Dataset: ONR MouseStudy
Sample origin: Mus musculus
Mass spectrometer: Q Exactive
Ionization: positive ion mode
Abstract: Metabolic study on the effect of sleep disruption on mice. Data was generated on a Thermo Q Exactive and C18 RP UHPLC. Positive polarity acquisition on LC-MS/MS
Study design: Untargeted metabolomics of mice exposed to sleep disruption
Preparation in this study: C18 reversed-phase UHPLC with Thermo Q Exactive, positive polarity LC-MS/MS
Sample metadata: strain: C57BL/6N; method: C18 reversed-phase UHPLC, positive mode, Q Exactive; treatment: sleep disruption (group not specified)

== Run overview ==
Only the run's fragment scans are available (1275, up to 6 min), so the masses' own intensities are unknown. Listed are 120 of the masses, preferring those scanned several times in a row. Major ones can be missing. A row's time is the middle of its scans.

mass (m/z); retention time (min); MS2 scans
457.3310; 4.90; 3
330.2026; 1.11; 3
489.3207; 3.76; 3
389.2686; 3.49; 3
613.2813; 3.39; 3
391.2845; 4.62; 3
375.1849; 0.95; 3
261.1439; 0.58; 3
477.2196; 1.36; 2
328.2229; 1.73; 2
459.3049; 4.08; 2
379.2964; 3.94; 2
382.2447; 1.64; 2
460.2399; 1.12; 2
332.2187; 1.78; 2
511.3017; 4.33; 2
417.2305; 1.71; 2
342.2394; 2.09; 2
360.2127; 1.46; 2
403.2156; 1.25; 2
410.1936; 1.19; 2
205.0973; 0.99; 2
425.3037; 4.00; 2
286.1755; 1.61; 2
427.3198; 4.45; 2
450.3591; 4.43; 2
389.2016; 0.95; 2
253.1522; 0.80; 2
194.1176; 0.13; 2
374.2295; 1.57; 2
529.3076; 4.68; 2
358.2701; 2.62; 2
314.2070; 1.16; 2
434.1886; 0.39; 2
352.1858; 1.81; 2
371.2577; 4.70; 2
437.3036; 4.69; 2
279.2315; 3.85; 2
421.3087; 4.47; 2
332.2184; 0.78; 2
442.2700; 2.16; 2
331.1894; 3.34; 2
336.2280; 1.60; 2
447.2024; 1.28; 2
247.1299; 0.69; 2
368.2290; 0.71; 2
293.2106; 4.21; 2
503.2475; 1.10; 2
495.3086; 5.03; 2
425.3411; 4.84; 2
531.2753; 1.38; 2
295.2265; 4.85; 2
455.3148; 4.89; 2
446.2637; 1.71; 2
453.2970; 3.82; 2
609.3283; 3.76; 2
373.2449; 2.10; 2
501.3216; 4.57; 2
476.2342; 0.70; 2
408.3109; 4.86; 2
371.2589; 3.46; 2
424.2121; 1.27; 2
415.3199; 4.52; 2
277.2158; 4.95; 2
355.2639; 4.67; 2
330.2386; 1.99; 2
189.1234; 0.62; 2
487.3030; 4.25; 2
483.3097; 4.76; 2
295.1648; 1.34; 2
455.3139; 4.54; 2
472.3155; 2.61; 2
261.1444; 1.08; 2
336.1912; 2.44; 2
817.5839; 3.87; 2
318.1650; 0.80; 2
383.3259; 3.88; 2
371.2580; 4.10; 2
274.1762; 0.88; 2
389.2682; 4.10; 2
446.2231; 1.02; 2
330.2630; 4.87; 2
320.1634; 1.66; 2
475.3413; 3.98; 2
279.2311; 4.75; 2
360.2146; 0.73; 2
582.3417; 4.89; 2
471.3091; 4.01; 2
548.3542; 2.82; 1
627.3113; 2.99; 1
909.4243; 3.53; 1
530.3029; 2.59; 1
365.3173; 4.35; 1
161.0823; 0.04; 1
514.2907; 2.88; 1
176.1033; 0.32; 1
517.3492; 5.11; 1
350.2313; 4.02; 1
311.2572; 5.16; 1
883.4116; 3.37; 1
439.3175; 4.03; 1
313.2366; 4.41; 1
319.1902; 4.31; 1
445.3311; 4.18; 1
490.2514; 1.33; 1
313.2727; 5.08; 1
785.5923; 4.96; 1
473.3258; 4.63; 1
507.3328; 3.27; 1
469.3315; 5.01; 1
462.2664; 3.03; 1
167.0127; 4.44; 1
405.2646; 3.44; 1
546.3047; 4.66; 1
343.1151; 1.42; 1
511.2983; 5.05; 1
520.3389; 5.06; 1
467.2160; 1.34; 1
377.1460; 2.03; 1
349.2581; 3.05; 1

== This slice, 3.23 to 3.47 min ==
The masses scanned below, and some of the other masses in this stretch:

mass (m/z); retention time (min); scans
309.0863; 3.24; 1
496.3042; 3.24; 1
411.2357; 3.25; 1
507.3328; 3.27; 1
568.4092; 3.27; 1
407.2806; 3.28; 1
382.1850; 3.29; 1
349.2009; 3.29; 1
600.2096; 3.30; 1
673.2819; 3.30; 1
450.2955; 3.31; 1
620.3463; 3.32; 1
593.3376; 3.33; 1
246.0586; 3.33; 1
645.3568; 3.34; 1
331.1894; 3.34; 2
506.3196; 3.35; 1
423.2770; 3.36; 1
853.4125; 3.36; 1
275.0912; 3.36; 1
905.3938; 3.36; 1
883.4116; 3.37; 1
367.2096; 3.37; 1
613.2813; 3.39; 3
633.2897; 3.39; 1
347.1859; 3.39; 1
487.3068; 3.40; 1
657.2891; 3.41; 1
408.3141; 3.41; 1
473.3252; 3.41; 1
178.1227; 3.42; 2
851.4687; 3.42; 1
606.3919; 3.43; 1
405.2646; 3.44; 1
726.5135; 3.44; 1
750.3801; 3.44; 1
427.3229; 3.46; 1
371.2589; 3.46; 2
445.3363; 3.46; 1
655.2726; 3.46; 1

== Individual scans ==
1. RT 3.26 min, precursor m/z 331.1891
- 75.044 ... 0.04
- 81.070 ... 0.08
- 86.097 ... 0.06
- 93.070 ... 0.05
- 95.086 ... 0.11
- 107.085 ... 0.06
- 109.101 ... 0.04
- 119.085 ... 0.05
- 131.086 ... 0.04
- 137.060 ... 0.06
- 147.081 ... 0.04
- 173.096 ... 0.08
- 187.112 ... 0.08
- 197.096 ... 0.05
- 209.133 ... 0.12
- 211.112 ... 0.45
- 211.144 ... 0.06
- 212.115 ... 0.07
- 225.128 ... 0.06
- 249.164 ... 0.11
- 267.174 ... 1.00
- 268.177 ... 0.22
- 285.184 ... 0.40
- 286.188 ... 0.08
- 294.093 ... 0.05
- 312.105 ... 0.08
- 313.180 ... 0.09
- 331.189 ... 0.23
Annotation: Tentatively 15-Hydroxy-7-oxodehydroabietic acid, CC(C)(O)c1ccc2c(c1)C(=O)CC1C(C)(C(=O)O)CCCC21C or a related isomer (C20H26O4, [M+H]+). Class: Prenol lipids.
Candidates for C20H26O4 [M+H]+, with the chance of each:
- 24% 15-Hydroxy-7-oxodehydroabietic acid, CC(C)(O)c1ccc2c(c1)C(=O)CC1C(C)(C(=O)O)CCCC21C
- 12% C=C(CO)c1ccc2c(c1)C(O)CC1C(C)(C(=O)O)CCCC21C
- 64% something else
Peak formulas, by exact mass:
- 331.189 C20H27O4+ (precursor)
- 313.180 C20H25O3+ (H2O lost)
- 285.184 C19H25O2+ (CH2O2 lost)
- 267.174 C19H23O+ (CH2O2 + H2O lost)
- 249.164 C19H21+
- 225.128 C16H17O+
- 211.112 C15H15O+
- 209.133 C16H17+
- 197.096 C14H13O+
- 187.112 C13H15O+
- 173.096 C12H13O+
- 147.081 C10H11O+
- 137.060 C8H9O2+
- 131.086 C10H11+
- 119.085 C9H11+
- 109.101 C8H13+
- 107.085 C8H11+
- 95.086 C7H11+
- 93.070 C7H9+
- 81.070 C6H9+
- 75.044 C3H7O2+

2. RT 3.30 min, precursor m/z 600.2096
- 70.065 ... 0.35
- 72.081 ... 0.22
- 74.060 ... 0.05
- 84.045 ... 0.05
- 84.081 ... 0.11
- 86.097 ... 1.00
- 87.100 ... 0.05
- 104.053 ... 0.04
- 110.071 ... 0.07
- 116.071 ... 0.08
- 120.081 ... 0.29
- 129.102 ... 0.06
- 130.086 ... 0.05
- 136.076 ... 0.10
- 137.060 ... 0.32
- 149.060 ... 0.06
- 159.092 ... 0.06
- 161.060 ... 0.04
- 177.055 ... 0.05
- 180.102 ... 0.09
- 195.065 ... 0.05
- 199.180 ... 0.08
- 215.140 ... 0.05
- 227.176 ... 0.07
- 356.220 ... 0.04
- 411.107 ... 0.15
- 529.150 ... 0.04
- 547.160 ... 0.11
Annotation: Tentative composition C30H34NO12+. A better scan would help confirm this.
Peak formulas, by exact mass:
- 547.160 C30H27O10+ (2 H2O + NH3 lost)
- 529.150 C30H25O9+
- 411.107 C22H19O8+
- 356.220 C22H30NO3+
- 195.065 C10H11O4+
- 180.102 C10H14NO2+
- 177.055 C10H9O3+
- 161.060 C10H9O2+
- 149.060 C9H9O2+
- 137.060 C8H9O2+

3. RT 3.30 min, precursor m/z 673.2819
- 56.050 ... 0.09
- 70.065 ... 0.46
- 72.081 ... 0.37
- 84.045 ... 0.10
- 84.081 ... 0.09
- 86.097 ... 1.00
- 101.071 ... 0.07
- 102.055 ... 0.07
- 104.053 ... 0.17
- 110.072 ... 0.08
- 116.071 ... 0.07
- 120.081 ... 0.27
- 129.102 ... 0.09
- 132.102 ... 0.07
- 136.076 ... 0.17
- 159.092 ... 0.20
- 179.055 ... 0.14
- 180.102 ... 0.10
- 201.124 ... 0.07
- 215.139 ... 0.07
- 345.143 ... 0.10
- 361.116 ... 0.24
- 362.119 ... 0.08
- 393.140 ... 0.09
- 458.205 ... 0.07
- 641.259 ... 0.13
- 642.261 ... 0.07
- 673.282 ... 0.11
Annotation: Precursor loses CH4O to 641.259. Small ions: 159.092 C10H11N2+, 116.071 C5H10NO2+, 102.055 C4H8NO2+, 101.071 C4H9N2O+, 86.097 C5H12N+, 84.081 C5H10N+, 84.045 C4H6NO+, 72.081 C4H10N+, 70.065 C4H8N+, 56.050 C3H6N+. No formula scored well. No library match.

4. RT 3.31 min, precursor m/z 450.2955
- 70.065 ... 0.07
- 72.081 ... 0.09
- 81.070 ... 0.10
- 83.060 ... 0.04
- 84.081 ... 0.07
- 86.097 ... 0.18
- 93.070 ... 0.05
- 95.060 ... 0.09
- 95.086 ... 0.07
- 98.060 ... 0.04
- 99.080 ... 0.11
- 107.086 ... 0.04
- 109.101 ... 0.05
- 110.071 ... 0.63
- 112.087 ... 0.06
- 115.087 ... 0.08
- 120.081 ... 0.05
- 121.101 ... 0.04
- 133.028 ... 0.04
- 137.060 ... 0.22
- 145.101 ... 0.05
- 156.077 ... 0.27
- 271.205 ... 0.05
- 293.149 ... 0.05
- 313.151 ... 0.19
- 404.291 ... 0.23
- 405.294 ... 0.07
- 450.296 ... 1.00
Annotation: Tentative composition C24H40N3O5+.
Peak formulas, by exact mass:
- 450.296 C24H40N3O5+ (precursor)
- 404.291 C23H38N3O3+ (CH2O2 lost)
- 293.149 C15H21N2O4+
- 271.205 C19H27O+
- 156.077 C6H10N3O2+
- 145.101 C11H13+
- 137.060 C8H9O2+
- 133.028 C8H5O2+
- 121.101 C9H13+
- 115.087 C5H11N2O+
- 112.087 C5H10N3+
- 110.071 C5H8N3+
- 109.101 C8H13+
- 107.086 C8H11+
- 99.080 C6H11O+
- 98.060 C5H8NO+
- 95.086 C7H11+
- 95.060 C5H7N2+
- 93.070 C7H9+
- 86.097 C5H12N+
- 84.081 C5H10N+
- 83.060 C4H7N2+
- 81.070 C6H9+
- 72.081 C4H10N+
- 70.065 C4H8N+

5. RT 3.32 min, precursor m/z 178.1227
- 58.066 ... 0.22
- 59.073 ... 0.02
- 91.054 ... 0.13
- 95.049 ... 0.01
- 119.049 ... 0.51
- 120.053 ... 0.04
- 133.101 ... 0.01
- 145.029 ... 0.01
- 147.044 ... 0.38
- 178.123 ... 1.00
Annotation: Ion C11H16NO+, likely [M]+ of C11H16NO; structure open.
Candidates for C11H16NO [M]+, with the chance of each:
- 31% (2-formylphenyl)methyl-trimethylazanium, C[N+](C)(C)Cc1ccccc1C=O
- 18% trimethyl(phenacyl)azanium, C[N+](C)(C)CC(=O)c1ccccc1
- 11% (3-formylphenyl)methyl-trimethylazanium, C[N+](C)(C)Cc1cccc(C=O)c1
- 40% something else
Peak formulas, by exact mass:
- 178.123 C11H16NO+ (precursor)
- 119.049 C8H7O+ (C3H9N lost)
- 91.054 C7H7+ (C4H9NO lost)
- 58.066 C3H8N+

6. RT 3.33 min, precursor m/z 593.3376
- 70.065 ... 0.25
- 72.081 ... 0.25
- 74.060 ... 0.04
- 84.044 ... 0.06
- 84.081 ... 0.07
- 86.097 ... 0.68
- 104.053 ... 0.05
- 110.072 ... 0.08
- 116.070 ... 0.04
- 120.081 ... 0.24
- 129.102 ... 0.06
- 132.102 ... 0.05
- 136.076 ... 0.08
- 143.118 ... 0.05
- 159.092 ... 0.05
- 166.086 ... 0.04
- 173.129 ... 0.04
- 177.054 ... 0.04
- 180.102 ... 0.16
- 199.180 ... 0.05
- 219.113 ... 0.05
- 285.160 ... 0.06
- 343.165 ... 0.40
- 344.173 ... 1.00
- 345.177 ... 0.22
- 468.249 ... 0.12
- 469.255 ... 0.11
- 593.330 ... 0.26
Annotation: Small ions: 159.092 C10H11N2+, 136.076 C8H10NO+, 86.097 C5H12N+, 84.081 C5H10N+, 84.044 C4H6NO+, 72.081 C4H10N+, 70.065 C4H8N+. No formula scored well. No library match.

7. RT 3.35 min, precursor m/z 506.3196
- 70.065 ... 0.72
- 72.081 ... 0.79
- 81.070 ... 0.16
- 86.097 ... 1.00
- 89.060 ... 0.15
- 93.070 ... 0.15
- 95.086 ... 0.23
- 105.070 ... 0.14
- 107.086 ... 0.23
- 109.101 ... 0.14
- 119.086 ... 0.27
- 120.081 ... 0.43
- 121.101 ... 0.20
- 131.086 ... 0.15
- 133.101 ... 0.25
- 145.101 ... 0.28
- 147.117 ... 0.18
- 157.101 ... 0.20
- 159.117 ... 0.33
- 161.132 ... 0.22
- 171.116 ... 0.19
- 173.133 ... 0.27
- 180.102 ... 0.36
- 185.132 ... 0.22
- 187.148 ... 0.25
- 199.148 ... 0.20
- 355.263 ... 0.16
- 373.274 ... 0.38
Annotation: Small ions: 173.133 C13H17+, 171.116 C13H15+, 161.132 C12H17+, 159.117 C12H15+, 157.101 C12H13+, 147.117 C11H15+, 145.101 C11H13+, 133.101 C10H13+, 131.086 C10H11+, 121.101 C9H13+, 119.086 C9H11+, 109.101 C8H13+, 107.086 C8H11+, 105.070 C8H9+, 95.086 C7H11+, 93.070 C7H9+, 89.060 C4H9O2+, 86.097 C5H12N+, 81.070 C6H9+, 72.081 C4H10N+, 70.065 C4H8N+. No formula scored well. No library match.

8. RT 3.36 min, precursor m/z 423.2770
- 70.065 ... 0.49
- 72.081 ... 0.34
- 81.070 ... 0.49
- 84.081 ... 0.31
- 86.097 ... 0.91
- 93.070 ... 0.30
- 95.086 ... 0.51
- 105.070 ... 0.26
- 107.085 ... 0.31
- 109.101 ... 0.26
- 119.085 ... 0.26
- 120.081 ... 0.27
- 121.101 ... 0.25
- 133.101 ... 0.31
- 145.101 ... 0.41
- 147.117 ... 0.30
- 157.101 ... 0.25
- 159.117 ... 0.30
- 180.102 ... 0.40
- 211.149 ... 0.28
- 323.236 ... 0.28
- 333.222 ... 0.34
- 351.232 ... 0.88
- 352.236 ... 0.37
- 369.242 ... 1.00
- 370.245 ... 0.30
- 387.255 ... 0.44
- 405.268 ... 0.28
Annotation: Precursor loses H2O to 405.268, 2 H2O to 387.255. Small ions: 159.117 C12H15+, 157.101 C12H13+, 147.117 C11H15+, 145.101 C11H13+, 133.101 C10H13+, 121.101 C9H13+, 119.085 C9H11+, 109.101 C8H13+, 107.085 C8H11+, 105.070 C8H9+, 95.086 C7H11+, 93.070 C7H9+, 86.097 C5H12N+, 84.081 C5H10N+, 81.070 C6H9+, 72.081 C4H10N+, 70.065 C4H8N+. Formula candidates: C23H40N2O3P+ 0.16. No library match.

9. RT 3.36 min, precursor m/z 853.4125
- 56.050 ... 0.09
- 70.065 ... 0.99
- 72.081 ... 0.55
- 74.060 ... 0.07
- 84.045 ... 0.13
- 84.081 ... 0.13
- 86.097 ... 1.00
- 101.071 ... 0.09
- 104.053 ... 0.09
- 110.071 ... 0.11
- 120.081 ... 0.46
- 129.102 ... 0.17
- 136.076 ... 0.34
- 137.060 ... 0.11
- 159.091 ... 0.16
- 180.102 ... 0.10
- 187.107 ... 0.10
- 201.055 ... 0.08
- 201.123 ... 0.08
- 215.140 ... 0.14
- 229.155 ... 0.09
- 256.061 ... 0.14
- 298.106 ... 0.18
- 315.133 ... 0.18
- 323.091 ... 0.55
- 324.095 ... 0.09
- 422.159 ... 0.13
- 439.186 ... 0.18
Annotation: Small ions: 159.091 C10H11N2+, 101.071 C4H9N2O+, 86.097 C5H12N+, 84.081 C5H10N+, 84.045 C4H6NO+, 74.060 C3H8NO+, 72.081 C4H10N+, 70.065 C4H8N+, 56.050 C3H6N+. No formula scored well. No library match.

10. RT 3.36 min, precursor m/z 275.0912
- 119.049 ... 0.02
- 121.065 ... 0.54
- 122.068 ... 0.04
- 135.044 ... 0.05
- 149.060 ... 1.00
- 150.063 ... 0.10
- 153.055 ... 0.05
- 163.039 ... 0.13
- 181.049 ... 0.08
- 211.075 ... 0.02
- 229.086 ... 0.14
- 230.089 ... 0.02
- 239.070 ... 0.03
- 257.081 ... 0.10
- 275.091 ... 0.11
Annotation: Ion C15H15O5+, likely [M+H]+ of C15H14O5; structure open. Class: Stilbenes.
Candidates for C15H14O5 [M+H]+, with the chance of each:
- 27% 6'-Hydroxy-O-desmethylangolensin, CC(C(=O)c1c(O)cc(O)cc1O)c1ccc(O)cc1
- 17% 3'-Hydroxy-O-desmethylangolensin, CC(C(=O)c1ccc(O)c(O)c1O)c1ccc(O)cc1
- 14% 5'-Hydroxy-O-desmethylangolensin, CC(C(=O)c1cc(O)c(O)cc1O)c1ccc(O)cc1
- 4% 2,5-dihydroxy-4-[1-(4-hydroxyphenyl)ethyl]benzoic acid, CC(c1ccc(O)cc1)c1cc(O)c(C(=O)O)cc1O
- 38% something else
Peak formulas, by exact mass:
- 275.091 C15H15O5+ (precursor)
- 257.081 C15H13O4+ (H2O lost)
- 229.086 C14H13O3+ (CH2O2 lost)
- 181.049 C9H9O4+ (C6H6O lost)
- 163.039 C9H7O3+
- 153.055 C8H9O3+
- 149.060 C9H9O2+
- 135.044 C8H7O2+
- 121.065 C8H9O+

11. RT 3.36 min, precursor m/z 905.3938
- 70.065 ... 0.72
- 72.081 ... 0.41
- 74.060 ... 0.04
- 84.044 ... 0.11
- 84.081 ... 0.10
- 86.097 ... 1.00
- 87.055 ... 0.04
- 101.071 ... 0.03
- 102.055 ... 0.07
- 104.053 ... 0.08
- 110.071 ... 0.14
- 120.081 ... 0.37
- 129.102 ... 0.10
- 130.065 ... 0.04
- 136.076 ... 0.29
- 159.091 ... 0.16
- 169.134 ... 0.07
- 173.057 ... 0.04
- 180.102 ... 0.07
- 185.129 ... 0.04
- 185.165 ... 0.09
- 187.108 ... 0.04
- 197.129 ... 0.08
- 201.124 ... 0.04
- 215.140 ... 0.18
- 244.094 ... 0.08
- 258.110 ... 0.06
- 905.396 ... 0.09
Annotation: Small ions: 159.091 C10H11N2+, 136.076 C8H10NO+, 102.055 C4H8NO2+, 86.097 C5H12N+, 84.081 C5H10N+, 84.044 C4H6NO+, 72.081 C4H10N+, 70.065 C4H8N+. No formula scored well. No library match.

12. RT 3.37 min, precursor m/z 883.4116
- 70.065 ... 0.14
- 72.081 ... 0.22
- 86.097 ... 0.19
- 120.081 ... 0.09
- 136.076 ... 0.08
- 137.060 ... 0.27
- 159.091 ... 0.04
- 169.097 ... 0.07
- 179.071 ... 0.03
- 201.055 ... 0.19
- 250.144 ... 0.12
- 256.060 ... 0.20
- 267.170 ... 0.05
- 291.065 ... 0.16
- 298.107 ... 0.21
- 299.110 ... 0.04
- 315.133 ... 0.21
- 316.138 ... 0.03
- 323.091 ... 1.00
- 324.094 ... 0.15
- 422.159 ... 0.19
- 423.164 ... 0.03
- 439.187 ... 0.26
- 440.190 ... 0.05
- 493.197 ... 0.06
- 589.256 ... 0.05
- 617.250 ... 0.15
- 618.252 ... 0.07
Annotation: Small ions: 86.097 C5H12N+, 72.081 C4H10N+, 70.065 C4H8N+. No formula scored well. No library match.

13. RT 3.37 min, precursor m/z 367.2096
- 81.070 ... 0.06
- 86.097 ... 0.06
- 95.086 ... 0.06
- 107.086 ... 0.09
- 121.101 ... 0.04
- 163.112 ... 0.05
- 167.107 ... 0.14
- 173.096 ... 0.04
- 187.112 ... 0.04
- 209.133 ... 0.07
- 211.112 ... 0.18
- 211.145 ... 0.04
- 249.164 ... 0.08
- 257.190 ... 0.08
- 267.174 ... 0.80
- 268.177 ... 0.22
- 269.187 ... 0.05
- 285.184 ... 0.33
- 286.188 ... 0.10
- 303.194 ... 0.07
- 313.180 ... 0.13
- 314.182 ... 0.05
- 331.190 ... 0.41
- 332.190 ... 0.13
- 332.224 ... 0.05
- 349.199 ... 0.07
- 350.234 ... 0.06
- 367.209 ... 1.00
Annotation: Ion C20H31O6+, likely [M+H]+ of C20H30O6; structure open. A better scan would help confirm this.
Peak formulas, by exact mass:
- 367.209 C20H31O6+ (precursor)
- 331.190 C20H27O4+ (2 H2O lost)
- 313.180 C20H25O3+ (3 H2O lost)
- 285.184 C19H25O2+
- 267.174 C19H23O+
- 257.190 C18H25O+
- 249.164 C19H21+
- 187.112 C13H15O+
- 173.096 C12H13O+
- 167.107 C10H15O2+
- 163.112 C11H15O+
- 121.101 C9H13+
- 107.086 C8H11+
- 95.086 C7H11+
- 81.070 C6H9+

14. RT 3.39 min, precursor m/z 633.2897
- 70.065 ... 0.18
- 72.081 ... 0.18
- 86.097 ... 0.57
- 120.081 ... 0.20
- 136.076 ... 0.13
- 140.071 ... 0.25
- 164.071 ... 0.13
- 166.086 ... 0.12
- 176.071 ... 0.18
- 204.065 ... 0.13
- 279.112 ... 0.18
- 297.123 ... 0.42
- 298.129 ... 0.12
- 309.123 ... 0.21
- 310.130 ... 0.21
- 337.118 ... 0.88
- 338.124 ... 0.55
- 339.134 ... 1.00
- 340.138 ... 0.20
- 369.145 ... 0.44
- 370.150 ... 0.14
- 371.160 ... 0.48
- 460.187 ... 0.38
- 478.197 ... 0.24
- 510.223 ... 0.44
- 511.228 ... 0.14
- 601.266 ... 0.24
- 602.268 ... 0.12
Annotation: Likely C=CC1=C(C)C(Cc2[nH]c(C3c4[nH]c(CC5NC(=O)C(C)=C5CCO)c(C)c4C(=O)C3C(=O)OC)c(CCC(=O)O)c2C)NC1=O (C34H40N4O8, [M+H]+).
Candidates for C34H40N4O8 [M+H]+, with the chance of each:
- 71% C=CC1=C(C)C(Cc2[nH]c(C3c4[nH]c(CC5NC(=O)C(C)=C5CCO)c(C)c4C(=O)C3C(=O)OC)c(CCC(=O)O)c2C)NC1=O
- 29% something else
Peak formulas, by exact mass:
- 601.266 C33H37N4O7+ (CH4O lost)
- 510.223 C27H32N3O7+
- 478.197 C26H28N3O6+
- 460.187 C26H26N3O5+
- 371.160 C20H23N2O5+
- 369.145 C20H21N2O5+
- 339.134 C19H19N2O4+
- 338.124 C16H20NO7+
- 337.118 C19H17N2O4+
- 310.130 C15H20NO6+
- 309.123 C18H17N2O3+
- 297.123 C17H17N2O3+
- 279.112 C17H15N2O2+
- 204.065 C11H10NO3+
- 176.071 C10H10NO2+
- 166.086 C9H12NO2+
- 164.071 C9H10NO2+
- 140.071 C7H10NO2+
- 136.076 C8H10NO+
- 86.097 C5H12N+
- 72.081 C4H10N+
- 70.065 C4H8N+

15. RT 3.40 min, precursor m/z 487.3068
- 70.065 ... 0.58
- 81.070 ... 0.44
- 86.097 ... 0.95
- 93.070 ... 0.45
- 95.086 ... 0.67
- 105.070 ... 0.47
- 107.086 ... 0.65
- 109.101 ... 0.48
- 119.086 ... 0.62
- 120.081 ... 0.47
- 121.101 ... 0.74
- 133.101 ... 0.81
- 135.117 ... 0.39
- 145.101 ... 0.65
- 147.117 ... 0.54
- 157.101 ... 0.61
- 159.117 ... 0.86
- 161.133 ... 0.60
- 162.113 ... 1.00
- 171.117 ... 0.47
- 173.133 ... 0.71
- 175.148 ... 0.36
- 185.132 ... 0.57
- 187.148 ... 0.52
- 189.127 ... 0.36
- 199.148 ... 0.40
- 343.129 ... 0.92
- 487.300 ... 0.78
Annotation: Small ions: 173.133 C13H17+, 171.117 C13H15+, 161.133 C12H17+, 159.117 C12H15+, 157.101 C12H13+, 147.117 C11H15+, 145.101 C11H13+, 135.117 C10H15+, 133.101 C10H13+, 121.101 C9H13+, 119.086 C9H11+, 109.101 C8H13+, 107.086 C8H11+, 105.070 C8H9+, 95.086 C7H11+, 93.070 C7H9+, 86.097 C5H12N+, 81.070 C6H9+, 70.065 C4H8N+. No formula scored well. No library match.

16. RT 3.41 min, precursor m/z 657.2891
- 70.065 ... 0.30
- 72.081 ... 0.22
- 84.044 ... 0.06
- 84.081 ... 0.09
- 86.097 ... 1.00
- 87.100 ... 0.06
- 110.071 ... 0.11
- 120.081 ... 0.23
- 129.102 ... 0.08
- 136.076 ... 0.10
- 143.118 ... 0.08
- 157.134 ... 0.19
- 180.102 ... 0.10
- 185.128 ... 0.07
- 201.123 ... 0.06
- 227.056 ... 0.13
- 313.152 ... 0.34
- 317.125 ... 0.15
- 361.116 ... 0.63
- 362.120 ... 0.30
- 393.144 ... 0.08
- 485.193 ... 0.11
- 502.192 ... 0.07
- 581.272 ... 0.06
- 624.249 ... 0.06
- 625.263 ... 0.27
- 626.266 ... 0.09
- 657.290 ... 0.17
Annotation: Ion C34H42N4NaO8+, likely [M+Na]+ of C34H42N4O8; structure open.
Candidates for C34H42N4O8 [M+Na]+, with the chance of each:
- 16% CCC1=C(C)C(Cc2[nH]c(C3c4[nH]c(CC5NC(=O)C(C)=C5CCO)c(C)c4C(=O)C3C(=O)OC)c(CCC(=O)O)c2C)NC1=O (in silico)
- 84% something else
Peak formulas, by exact mass:
- 657.290 C34H42N4NaO8+ (precursor)
- 625.263 C33H38N4NaO7+ (CH4O lost)
- 581.272 C32H38N4NaO5+ (C2H4O3 lost)
- 502.192 C26H29N3NaO6+
- 201.123 C9H17N2O3+
- 185.128 C9H17N2O2+
- 180.102 C10H14NO2+
- 157.134 C8H17N2O+
- 143.118 C7H15N2O+
- 136.076 C8H10NO+
- 110.071 C5H8N3+
- 86.097 C5H12N+
- 84.081 C5H10N+
- 84.044 C4H6NO+
- 72.081 C4H10N+
- 70.065 C4H8N+

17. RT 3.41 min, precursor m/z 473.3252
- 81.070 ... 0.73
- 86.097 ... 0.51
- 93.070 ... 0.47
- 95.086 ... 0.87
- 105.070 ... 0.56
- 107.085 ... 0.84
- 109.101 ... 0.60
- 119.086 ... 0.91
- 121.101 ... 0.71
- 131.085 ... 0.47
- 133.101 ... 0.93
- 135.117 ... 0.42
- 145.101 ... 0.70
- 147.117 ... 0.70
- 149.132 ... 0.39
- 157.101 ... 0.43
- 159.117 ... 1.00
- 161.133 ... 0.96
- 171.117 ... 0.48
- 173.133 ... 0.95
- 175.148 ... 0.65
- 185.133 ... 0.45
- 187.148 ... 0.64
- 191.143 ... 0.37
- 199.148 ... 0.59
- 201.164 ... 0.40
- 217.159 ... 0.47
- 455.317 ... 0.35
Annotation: Precursor loses H2O to 455.317. Small ions: 173.133 C13H17+, 171.117 C13H15+, 161.133 C12H17+, 159.117 C12H15+, 157.101 C12H13+, 149.132 C11H17+, 147.117 C11H15+, 145.101 C11H13+, 135.117 C10H15+, 133.101 C10H13+, 131.085 C10H11+, 121.101 C9H13+, 119.086 C9H11+, 109.101 C8H13+, 107.085 C8H11+, 105.070 C8H9+, 95.086 C7H11+, 93.070 C7H9+, 86.097 C5H12N+, 81.070 C6H9+. No formula scored well. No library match.

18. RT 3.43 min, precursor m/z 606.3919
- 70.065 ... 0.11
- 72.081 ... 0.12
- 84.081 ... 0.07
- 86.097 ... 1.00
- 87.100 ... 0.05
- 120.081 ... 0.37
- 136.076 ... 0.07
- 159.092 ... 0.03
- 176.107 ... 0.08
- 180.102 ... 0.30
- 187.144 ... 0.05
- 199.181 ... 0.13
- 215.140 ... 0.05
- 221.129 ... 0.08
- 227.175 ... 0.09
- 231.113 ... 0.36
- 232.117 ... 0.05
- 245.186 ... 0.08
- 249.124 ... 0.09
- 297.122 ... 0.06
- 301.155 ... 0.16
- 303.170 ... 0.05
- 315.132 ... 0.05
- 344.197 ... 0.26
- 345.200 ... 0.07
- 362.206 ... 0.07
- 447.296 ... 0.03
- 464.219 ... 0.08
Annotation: Small ions: 86.097 C5H12N+, 84.081 C5H10N+, 72.081 C4H10N+, 70.065 C4H8N+. No formula scored well. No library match.

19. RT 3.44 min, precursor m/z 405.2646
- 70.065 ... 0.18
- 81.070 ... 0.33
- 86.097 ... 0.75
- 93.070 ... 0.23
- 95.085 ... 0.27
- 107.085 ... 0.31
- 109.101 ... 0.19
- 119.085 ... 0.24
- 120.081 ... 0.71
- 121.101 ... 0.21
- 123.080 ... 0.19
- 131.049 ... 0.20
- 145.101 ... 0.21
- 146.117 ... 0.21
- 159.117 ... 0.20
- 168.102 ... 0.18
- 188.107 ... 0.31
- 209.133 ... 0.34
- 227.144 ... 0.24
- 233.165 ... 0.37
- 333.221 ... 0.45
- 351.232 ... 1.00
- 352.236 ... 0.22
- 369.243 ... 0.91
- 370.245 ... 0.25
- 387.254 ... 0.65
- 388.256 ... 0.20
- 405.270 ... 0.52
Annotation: Precursor loses H2O to 387.254, 2 H2O to 369.243, 3 H2O to 351.232. Small ions: 159.117 C12H15+, 145.101 C11H13+, 121.101 C9H13+, 119.085 C9H11+, 109.101 C8H13+, 107.085 C8H11+, 95.085 C7H11+, 93.070 C7H9+, 86.097 C5H12N+, 81.070 C6H9+, 70.065 C4H8N+. No formula scored well. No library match.

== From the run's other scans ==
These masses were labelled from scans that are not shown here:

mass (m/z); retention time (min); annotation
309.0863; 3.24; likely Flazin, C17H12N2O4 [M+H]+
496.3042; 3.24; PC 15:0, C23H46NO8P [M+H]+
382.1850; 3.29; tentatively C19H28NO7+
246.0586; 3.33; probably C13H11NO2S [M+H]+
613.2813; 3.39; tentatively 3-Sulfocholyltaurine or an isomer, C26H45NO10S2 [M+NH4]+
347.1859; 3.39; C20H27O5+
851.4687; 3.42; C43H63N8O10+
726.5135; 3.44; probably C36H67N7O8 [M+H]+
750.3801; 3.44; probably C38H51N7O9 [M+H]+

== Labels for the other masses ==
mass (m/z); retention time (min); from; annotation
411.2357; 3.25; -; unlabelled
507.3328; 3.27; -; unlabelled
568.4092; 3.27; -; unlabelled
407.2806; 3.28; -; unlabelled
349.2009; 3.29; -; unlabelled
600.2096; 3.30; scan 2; tentatively C30H34NO12+
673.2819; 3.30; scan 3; unlabelled
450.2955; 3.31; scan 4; tentatively C24H40N3O5+
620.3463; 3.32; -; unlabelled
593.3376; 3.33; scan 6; unlabelled
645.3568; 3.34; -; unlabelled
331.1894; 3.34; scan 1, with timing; tentatively 15-Hydroxy-7-oxodehydroabietic acid or an isomer, C20H26O4 [M+H]+, though it may just be [M+H-2H2O]+ of the molecule that gives 367.2096 (C20H30O6)
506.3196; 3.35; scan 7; unlabelled
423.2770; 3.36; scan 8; unlabelled
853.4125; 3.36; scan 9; unlabelled
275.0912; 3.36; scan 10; probably C15H14O5 [M+H]+
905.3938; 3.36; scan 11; unlabelled
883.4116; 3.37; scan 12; unlabelled
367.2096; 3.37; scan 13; probably C20H30O6 [M+H]+
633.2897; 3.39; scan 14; likely C=CC1=C(C)C(Cc2[nH]c(C3c4[nH]c(CC5NC(=O)C(C)=C5CCO)c(C)c4C(=O)C3C(=O)OC)c(CCC(=O)O)c2C)NC1=O, C34H40N4O8 [M+H]+
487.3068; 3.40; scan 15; unlabelled
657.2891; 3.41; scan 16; probably C34H42N4O8 [M+Na]+
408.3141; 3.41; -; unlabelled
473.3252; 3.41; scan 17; unlabelled
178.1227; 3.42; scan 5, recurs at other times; probably C11H16NO [M]+ (perhaps background, or a peak's tail)
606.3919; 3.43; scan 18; unlabelled
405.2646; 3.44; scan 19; unlabelled
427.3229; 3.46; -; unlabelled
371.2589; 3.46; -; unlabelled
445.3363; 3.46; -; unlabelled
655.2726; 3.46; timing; probably [M+Na]+ of the molecule that gives 633.2897 (C34H40N4O8)

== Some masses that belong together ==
- At 3.39 min, 2 masses probably come from one molecule, likely C=CC1=C(C)C(Cc2[nH]c(C3c4[nH]c(CC5NC(=O)C(C)=C5CCO)c(C)c4C(=O)C3C(=O)OC)c(CCC(=O)O)c2C)NC1=O (C34H40N4O8): 633.2897 [M+H]+ and 655.2726 [M+Na]+.